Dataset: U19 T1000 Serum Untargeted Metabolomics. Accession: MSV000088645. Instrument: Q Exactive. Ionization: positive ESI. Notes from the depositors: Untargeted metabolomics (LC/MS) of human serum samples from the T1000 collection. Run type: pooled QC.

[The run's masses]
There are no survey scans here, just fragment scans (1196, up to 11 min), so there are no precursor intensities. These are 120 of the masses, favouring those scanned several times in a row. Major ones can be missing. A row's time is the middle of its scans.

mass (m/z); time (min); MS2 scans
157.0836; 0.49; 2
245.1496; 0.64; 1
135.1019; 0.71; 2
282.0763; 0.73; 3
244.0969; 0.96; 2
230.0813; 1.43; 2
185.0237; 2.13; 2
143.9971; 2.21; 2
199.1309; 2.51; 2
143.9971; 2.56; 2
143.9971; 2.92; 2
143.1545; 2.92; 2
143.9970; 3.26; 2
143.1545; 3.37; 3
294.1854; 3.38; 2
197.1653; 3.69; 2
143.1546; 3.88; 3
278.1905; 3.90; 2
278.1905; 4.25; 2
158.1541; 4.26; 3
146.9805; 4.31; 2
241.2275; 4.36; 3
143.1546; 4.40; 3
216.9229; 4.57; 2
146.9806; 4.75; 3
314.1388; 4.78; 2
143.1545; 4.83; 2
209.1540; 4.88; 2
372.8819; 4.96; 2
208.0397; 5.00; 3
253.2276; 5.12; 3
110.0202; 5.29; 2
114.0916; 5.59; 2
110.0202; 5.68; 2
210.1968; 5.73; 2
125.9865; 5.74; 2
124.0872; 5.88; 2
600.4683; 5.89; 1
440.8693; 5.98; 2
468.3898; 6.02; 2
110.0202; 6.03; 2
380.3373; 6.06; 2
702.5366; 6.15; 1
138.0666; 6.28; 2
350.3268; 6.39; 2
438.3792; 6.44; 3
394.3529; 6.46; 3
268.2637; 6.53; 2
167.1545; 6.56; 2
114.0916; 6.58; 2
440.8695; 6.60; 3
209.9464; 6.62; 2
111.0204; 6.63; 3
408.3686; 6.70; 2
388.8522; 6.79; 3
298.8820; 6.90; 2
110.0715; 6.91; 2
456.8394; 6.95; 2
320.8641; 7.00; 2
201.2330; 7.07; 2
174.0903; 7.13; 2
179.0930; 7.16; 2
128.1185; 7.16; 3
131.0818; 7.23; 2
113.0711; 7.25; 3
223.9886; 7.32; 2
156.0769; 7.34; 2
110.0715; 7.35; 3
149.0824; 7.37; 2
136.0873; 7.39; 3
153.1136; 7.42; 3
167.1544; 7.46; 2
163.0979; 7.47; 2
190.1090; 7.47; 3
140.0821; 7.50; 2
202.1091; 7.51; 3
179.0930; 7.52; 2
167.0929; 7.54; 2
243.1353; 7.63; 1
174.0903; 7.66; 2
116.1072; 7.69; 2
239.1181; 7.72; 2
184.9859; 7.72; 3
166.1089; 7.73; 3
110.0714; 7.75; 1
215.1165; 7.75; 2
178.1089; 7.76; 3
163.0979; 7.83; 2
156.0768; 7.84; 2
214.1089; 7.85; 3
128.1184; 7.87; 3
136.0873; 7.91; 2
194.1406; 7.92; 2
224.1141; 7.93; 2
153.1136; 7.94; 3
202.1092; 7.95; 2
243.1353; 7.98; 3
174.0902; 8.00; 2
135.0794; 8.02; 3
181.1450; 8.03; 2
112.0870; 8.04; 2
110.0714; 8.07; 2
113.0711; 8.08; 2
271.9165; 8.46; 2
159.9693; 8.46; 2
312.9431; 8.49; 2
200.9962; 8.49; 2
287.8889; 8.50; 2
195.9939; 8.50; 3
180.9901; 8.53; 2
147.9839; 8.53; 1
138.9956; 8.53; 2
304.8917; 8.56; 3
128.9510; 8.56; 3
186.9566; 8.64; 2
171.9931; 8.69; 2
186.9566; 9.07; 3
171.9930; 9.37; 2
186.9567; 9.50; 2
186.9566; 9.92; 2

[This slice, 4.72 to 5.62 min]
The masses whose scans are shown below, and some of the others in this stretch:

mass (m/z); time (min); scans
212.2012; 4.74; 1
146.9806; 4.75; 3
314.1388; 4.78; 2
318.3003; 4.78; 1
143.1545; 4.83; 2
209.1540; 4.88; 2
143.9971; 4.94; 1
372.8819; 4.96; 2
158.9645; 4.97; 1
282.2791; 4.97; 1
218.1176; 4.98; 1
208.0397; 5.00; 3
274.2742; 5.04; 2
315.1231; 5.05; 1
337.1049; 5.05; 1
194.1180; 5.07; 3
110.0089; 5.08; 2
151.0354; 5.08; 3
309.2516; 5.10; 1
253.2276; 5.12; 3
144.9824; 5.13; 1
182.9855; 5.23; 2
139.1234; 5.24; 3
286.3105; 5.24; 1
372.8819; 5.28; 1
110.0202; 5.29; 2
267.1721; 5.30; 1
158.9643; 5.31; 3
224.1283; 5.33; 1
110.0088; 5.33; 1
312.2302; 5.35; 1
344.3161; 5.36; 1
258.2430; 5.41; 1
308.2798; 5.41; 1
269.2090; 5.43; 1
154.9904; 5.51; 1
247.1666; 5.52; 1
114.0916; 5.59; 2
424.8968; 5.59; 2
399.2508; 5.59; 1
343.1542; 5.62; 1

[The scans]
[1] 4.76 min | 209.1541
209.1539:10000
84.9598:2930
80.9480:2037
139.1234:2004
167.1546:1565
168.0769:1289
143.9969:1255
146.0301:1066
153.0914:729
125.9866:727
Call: Precursor loses C4H8 to 153.0914. Best ion formula, uncertain: C13H21O2+. The call may need more than this one scan. Some main peaks are unassigned, so the spectrum may be mixed.

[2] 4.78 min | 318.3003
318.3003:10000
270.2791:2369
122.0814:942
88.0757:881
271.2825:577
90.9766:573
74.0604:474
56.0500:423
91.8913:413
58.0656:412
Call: Peaks explained: 270.2791 C17H36NO+, 122.0814 C4H12NO3+, 88.0757 C4H10NO+, 74.0604 C3H8NO+. Tentatively N,N-bis(2-hydroxyethyl)tetradecan-1-amine oxide, CCCCCCCCCCCCCC[N+]([O-])(CCO)CCO or a related isomer (C18H39NO3, [M+H]+). Estimated probability 0.69.

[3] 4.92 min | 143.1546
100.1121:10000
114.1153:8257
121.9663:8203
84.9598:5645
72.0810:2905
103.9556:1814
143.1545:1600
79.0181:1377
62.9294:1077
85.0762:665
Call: C8H19N2+; most likely C8H18N2 as [M+H]+. No structure assigned. Estimated probability 0.73.

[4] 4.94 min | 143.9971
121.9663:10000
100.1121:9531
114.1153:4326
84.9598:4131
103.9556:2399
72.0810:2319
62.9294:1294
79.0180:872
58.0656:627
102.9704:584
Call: Low-mass fragments fit 79.0180 C5H3O+. No confident formula. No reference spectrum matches.

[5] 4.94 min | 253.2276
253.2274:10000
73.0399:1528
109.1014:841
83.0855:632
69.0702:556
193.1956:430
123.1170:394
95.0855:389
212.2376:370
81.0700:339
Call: Best ion formula, uncertain: C15H29N2O+. Estimated probability 0.80.

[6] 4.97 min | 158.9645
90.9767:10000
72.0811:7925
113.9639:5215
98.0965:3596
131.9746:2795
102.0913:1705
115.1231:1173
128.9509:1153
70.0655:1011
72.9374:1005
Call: Reads as salt cluster ion. This scan alone may not settle the call. Estimated probability 0.78.

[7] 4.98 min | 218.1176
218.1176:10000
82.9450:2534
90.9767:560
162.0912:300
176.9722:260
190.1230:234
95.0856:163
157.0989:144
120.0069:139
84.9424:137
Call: Low-mass fragments fit 95.0856 C7H11+. No confident formula. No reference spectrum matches.

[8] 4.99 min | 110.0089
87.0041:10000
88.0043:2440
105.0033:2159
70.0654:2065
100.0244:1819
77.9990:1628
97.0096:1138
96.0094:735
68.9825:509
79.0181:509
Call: Reads as magnesium adduct ion (MgC3H4NO2+). Estimated probability 0.94.

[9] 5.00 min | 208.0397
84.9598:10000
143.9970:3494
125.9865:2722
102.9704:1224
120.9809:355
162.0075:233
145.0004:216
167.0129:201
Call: Reads as calcium adduct ion (CaC7H10N3O2+). Estimated probability 0.80.

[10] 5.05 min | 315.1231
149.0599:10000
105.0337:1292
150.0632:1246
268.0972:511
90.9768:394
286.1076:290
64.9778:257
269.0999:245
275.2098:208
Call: Best ion formula, uncertain: C18H19O5+. Another ion of the same compound would help confirm this. Estimated probability 0.84.

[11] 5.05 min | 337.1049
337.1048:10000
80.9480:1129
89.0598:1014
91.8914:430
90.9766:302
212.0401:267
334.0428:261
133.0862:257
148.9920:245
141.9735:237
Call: Best ion formula, uncertain: C18H18NaO5+. Another ion of the same compound would help confirm this.

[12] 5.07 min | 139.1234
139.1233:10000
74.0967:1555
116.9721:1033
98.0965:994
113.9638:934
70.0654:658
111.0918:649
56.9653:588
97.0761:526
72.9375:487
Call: Precursor loses C2H4 to 111.0918, C3H6 to 97.0761. Best ion formula, uncertain: C8H15N2+. This scan alone may not settle the call. Estimated probability 0.83.

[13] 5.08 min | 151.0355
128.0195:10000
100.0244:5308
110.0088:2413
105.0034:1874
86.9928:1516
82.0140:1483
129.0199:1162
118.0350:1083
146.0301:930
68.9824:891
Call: Reads as magnesium adduct ion (MgC5H7N2O2+). Estimated probability 0.79.

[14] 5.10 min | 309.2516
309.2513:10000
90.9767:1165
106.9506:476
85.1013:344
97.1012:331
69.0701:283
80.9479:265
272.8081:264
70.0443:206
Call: Best ion formula, uncertain: C16H34N2NaO2+. Another ion of the same compound would help confirm this.

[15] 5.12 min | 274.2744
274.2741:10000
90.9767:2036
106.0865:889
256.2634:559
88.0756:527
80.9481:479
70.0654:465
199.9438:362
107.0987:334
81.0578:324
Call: Precursor loses H2O to 256.2634. The ion is C16H36NO2+.

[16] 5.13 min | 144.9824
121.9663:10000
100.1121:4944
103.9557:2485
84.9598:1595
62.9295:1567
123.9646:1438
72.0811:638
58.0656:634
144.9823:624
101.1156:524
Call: Reads as inorganic or metal-containing ion. Estimated probability 0.80.

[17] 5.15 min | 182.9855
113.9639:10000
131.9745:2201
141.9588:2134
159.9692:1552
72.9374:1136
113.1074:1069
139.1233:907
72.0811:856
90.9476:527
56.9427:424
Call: Reads as inorganic or metal-containing ion. Estimated probability 0.80.

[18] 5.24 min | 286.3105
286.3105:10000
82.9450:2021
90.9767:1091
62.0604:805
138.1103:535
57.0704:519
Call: Best ion formula, uncertain: C18H40NO+. This scan alone may not settle the call.

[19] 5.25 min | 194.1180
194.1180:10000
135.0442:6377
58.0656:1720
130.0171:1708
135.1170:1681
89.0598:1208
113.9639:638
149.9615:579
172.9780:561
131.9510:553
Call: Precursor loses C3H9N to 135.0442. Best ion formula, uncertain: C11H16NO2+. Estimated probability 0.62.
Structure candidates, most likely first: (3-carboxyphenyl)methyl-trimethylazanium, C[N+](C)(C)Cc1cccc(C(=O)O)c1 as [M]+ (0.34); (4-carboxyphenyl)methyl-trimethylazanium, C[N+](C)(C)Cc1ccc(C(=O)O)cc1 as [M]+ (0.12); 1,3-Benzodioxolylbutanamine, CCC(N)Cc1ccc2c(c1)OCO2 as [M+H]+ (0.05); none of these (0.49)

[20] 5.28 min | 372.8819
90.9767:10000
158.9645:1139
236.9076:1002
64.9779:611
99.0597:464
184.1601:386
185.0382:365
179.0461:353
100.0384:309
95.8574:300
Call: Reads as inorganic or metal-containing ion. Estimated probability 0.80.

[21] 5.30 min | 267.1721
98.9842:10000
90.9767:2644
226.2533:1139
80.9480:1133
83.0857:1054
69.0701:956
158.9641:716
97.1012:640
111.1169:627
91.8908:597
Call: Peaks explained: 111.1169 C8H15+, 98.9842 H4O4P+, 97.1012 C7H13+, 83.0857 C6H11+, 69.0701 C5H9+. [M+H]+ of C12H27O4P; best candidate, uncertain: Tributyl phosphate, CCCCOP(=O)(OCCCC)OCCCC. Estimated probability 0.60.
Structure candidates for C12H27O4P [M+H]+, most likely first: Tributyl phosphate, CCCCOP(=O)(OCCCC)OCCCC (0.60); Triisobutyl phosphate, CC(C)COP(=O)(OCC(C)C)OCC(C)C (0.06); none of these (0.34)

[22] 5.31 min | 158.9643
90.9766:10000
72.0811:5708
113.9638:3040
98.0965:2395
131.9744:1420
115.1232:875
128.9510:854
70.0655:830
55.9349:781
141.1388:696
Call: Reads as salt cluster ion. This scan alone may not settle the call. Estimated probability 0.78.

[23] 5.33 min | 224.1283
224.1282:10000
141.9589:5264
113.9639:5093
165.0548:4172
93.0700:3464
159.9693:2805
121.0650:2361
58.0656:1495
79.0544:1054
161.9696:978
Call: Precursor loses C3H9N to 165.0548. Assigned ions: 165.0548 C9H9O3+, 121.0650 C8H9O+, 93.0700 C7H9+, 79.0544 C6H7+, 58.0656 C3H8N+. The ion is C12H18NO3+.

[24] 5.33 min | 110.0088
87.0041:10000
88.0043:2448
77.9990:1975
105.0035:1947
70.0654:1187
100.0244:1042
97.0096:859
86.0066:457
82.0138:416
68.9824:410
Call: Reads as magnesium adduct ion (MgC3H4NO2+). Estimated probability 0.94.

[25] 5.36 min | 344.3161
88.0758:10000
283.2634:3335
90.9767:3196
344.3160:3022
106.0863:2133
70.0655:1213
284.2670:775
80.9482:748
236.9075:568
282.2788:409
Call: Tentatively N,N-bis(2-hydroxyethyl)hexadecanamide, CCCCCCCCCCCCCCCC(=O)N(CCO)CCO or a related isomer (C20H41NO3, [M+H]+). This scan alone may not settle the call. Estimated probability 0.52.

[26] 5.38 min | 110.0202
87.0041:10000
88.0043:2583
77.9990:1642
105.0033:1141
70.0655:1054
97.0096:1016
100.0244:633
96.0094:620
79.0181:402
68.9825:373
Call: Reads as inorganic or metal-containing ion. Estimated probability 0.91.

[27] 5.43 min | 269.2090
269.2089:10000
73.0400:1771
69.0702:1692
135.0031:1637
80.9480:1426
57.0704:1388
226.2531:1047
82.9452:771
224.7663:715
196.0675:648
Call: The ion is C14H30NaO3+. Another ion of the same compound would help confirm this.

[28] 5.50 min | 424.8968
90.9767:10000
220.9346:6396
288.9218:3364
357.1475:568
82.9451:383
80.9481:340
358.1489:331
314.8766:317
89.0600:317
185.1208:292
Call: Reads as inorganic or metal-containing ion. This scan alone may not settle the call. Estimated probability 0.71.

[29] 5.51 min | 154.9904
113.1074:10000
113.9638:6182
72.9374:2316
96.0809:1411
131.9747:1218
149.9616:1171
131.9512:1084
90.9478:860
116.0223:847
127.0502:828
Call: Reads as inorganic or metal-containing ion. Estimated probability 0.80.

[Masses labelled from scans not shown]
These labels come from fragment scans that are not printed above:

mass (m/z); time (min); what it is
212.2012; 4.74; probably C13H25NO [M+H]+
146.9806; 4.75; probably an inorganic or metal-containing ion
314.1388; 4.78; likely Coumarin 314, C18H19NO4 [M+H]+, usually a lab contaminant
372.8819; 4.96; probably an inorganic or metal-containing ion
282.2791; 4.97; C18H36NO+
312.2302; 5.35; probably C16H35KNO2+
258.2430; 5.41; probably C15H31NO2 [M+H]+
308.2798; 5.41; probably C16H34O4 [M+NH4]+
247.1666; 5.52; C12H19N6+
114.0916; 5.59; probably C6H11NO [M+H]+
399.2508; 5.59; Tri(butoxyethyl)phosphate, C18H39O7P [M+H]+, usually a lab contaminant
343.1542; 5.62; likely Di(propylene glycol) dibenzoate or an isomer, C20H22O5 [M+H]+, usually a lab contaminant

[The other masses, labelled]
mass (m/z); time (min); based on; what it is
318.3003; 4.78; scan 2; tentatively N,N-bis(2-hydroxyethyl)tetradecan-1-amine oxide or an isomer, C18H39NO3 [M+H]+, usually a lab contaminant
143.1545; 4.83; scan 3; probably C8H18N2 [M+H]+
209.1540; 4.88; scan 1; tentatively C13H21O2+ (the spectrum may be mixed)
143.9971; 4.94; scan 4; unlabelled
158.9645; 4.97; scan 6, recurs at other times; probably a salt cluster ion (perhaps background, or a peak's tail)
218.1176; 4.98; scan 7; unlabelled
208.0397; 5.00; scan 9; probably a calcium adduct ion
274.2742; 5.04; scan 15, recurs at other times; probably C16H36NO2+ (perhaps background, or a peak's tail)
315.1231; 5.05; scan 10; tentatively C18H19O5+
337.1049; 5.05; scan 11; tentatively C18H18NaO5+
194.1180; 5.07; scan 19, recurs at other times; tentatively C11H16NO2+ (perhaps background, or a peak's tail)
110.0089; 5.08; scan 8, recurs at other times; probably a magnesium adduct ion (perhaps background, or a peak's tail)
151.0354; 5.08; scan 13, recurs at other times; probably a magnesium adduct ion (perhaps background, or a peak's tail)
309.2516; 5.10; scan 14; tentatively C16H34N2NaO2+
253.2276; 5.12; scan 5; tentatively C15H29N2O+
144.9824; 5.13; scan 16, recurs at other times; probably an inorganic or metal-containing ion (perhaps background, or a peak's tail)
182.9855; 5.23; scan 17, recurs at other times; probably an inorganic or metal-containing ion (perhaps background, or a peak's tail)
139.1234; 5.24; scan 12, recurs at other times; tentatively C8H15N2+ (perhaps background, or a peak's tail)
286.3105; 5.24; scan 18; tentatively C18H40NO+
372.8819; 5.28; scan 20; probably an inorganic or metal-containing ion
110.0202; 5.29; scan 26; probably an inorganic or metal-containing ion
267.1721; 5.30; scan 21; tentatively Tributyl phosphate, C12H27O4P [M+H]+, usually a lab contaminant
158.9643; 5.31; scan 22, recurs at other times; probably a salt cluster ion (perhaps background, or a peak's tail)
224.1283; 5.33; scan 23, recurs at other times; probably C12H18NO3+ (perhaps background, or a peak's tail)
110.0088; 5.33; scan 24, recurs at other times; probably a magnesium adduct ion (perhaps background, or a peak's tail)
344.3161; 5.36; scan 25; tentatively N,N-bis(2-hydroxyethyl)hexadecanamide or an isomer, C20H41NO3 [M+H]+, usually a lab contaminant
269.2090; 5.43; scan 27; probably C14H30NaO3+
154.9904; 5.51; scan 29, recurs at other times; probably an inorganic or metal-containing ion (perhaps background, or a peak's tail)
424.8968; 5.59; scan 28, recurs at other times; probably an inorganic or metal-containing ion (perhaps background, or a peak's tail)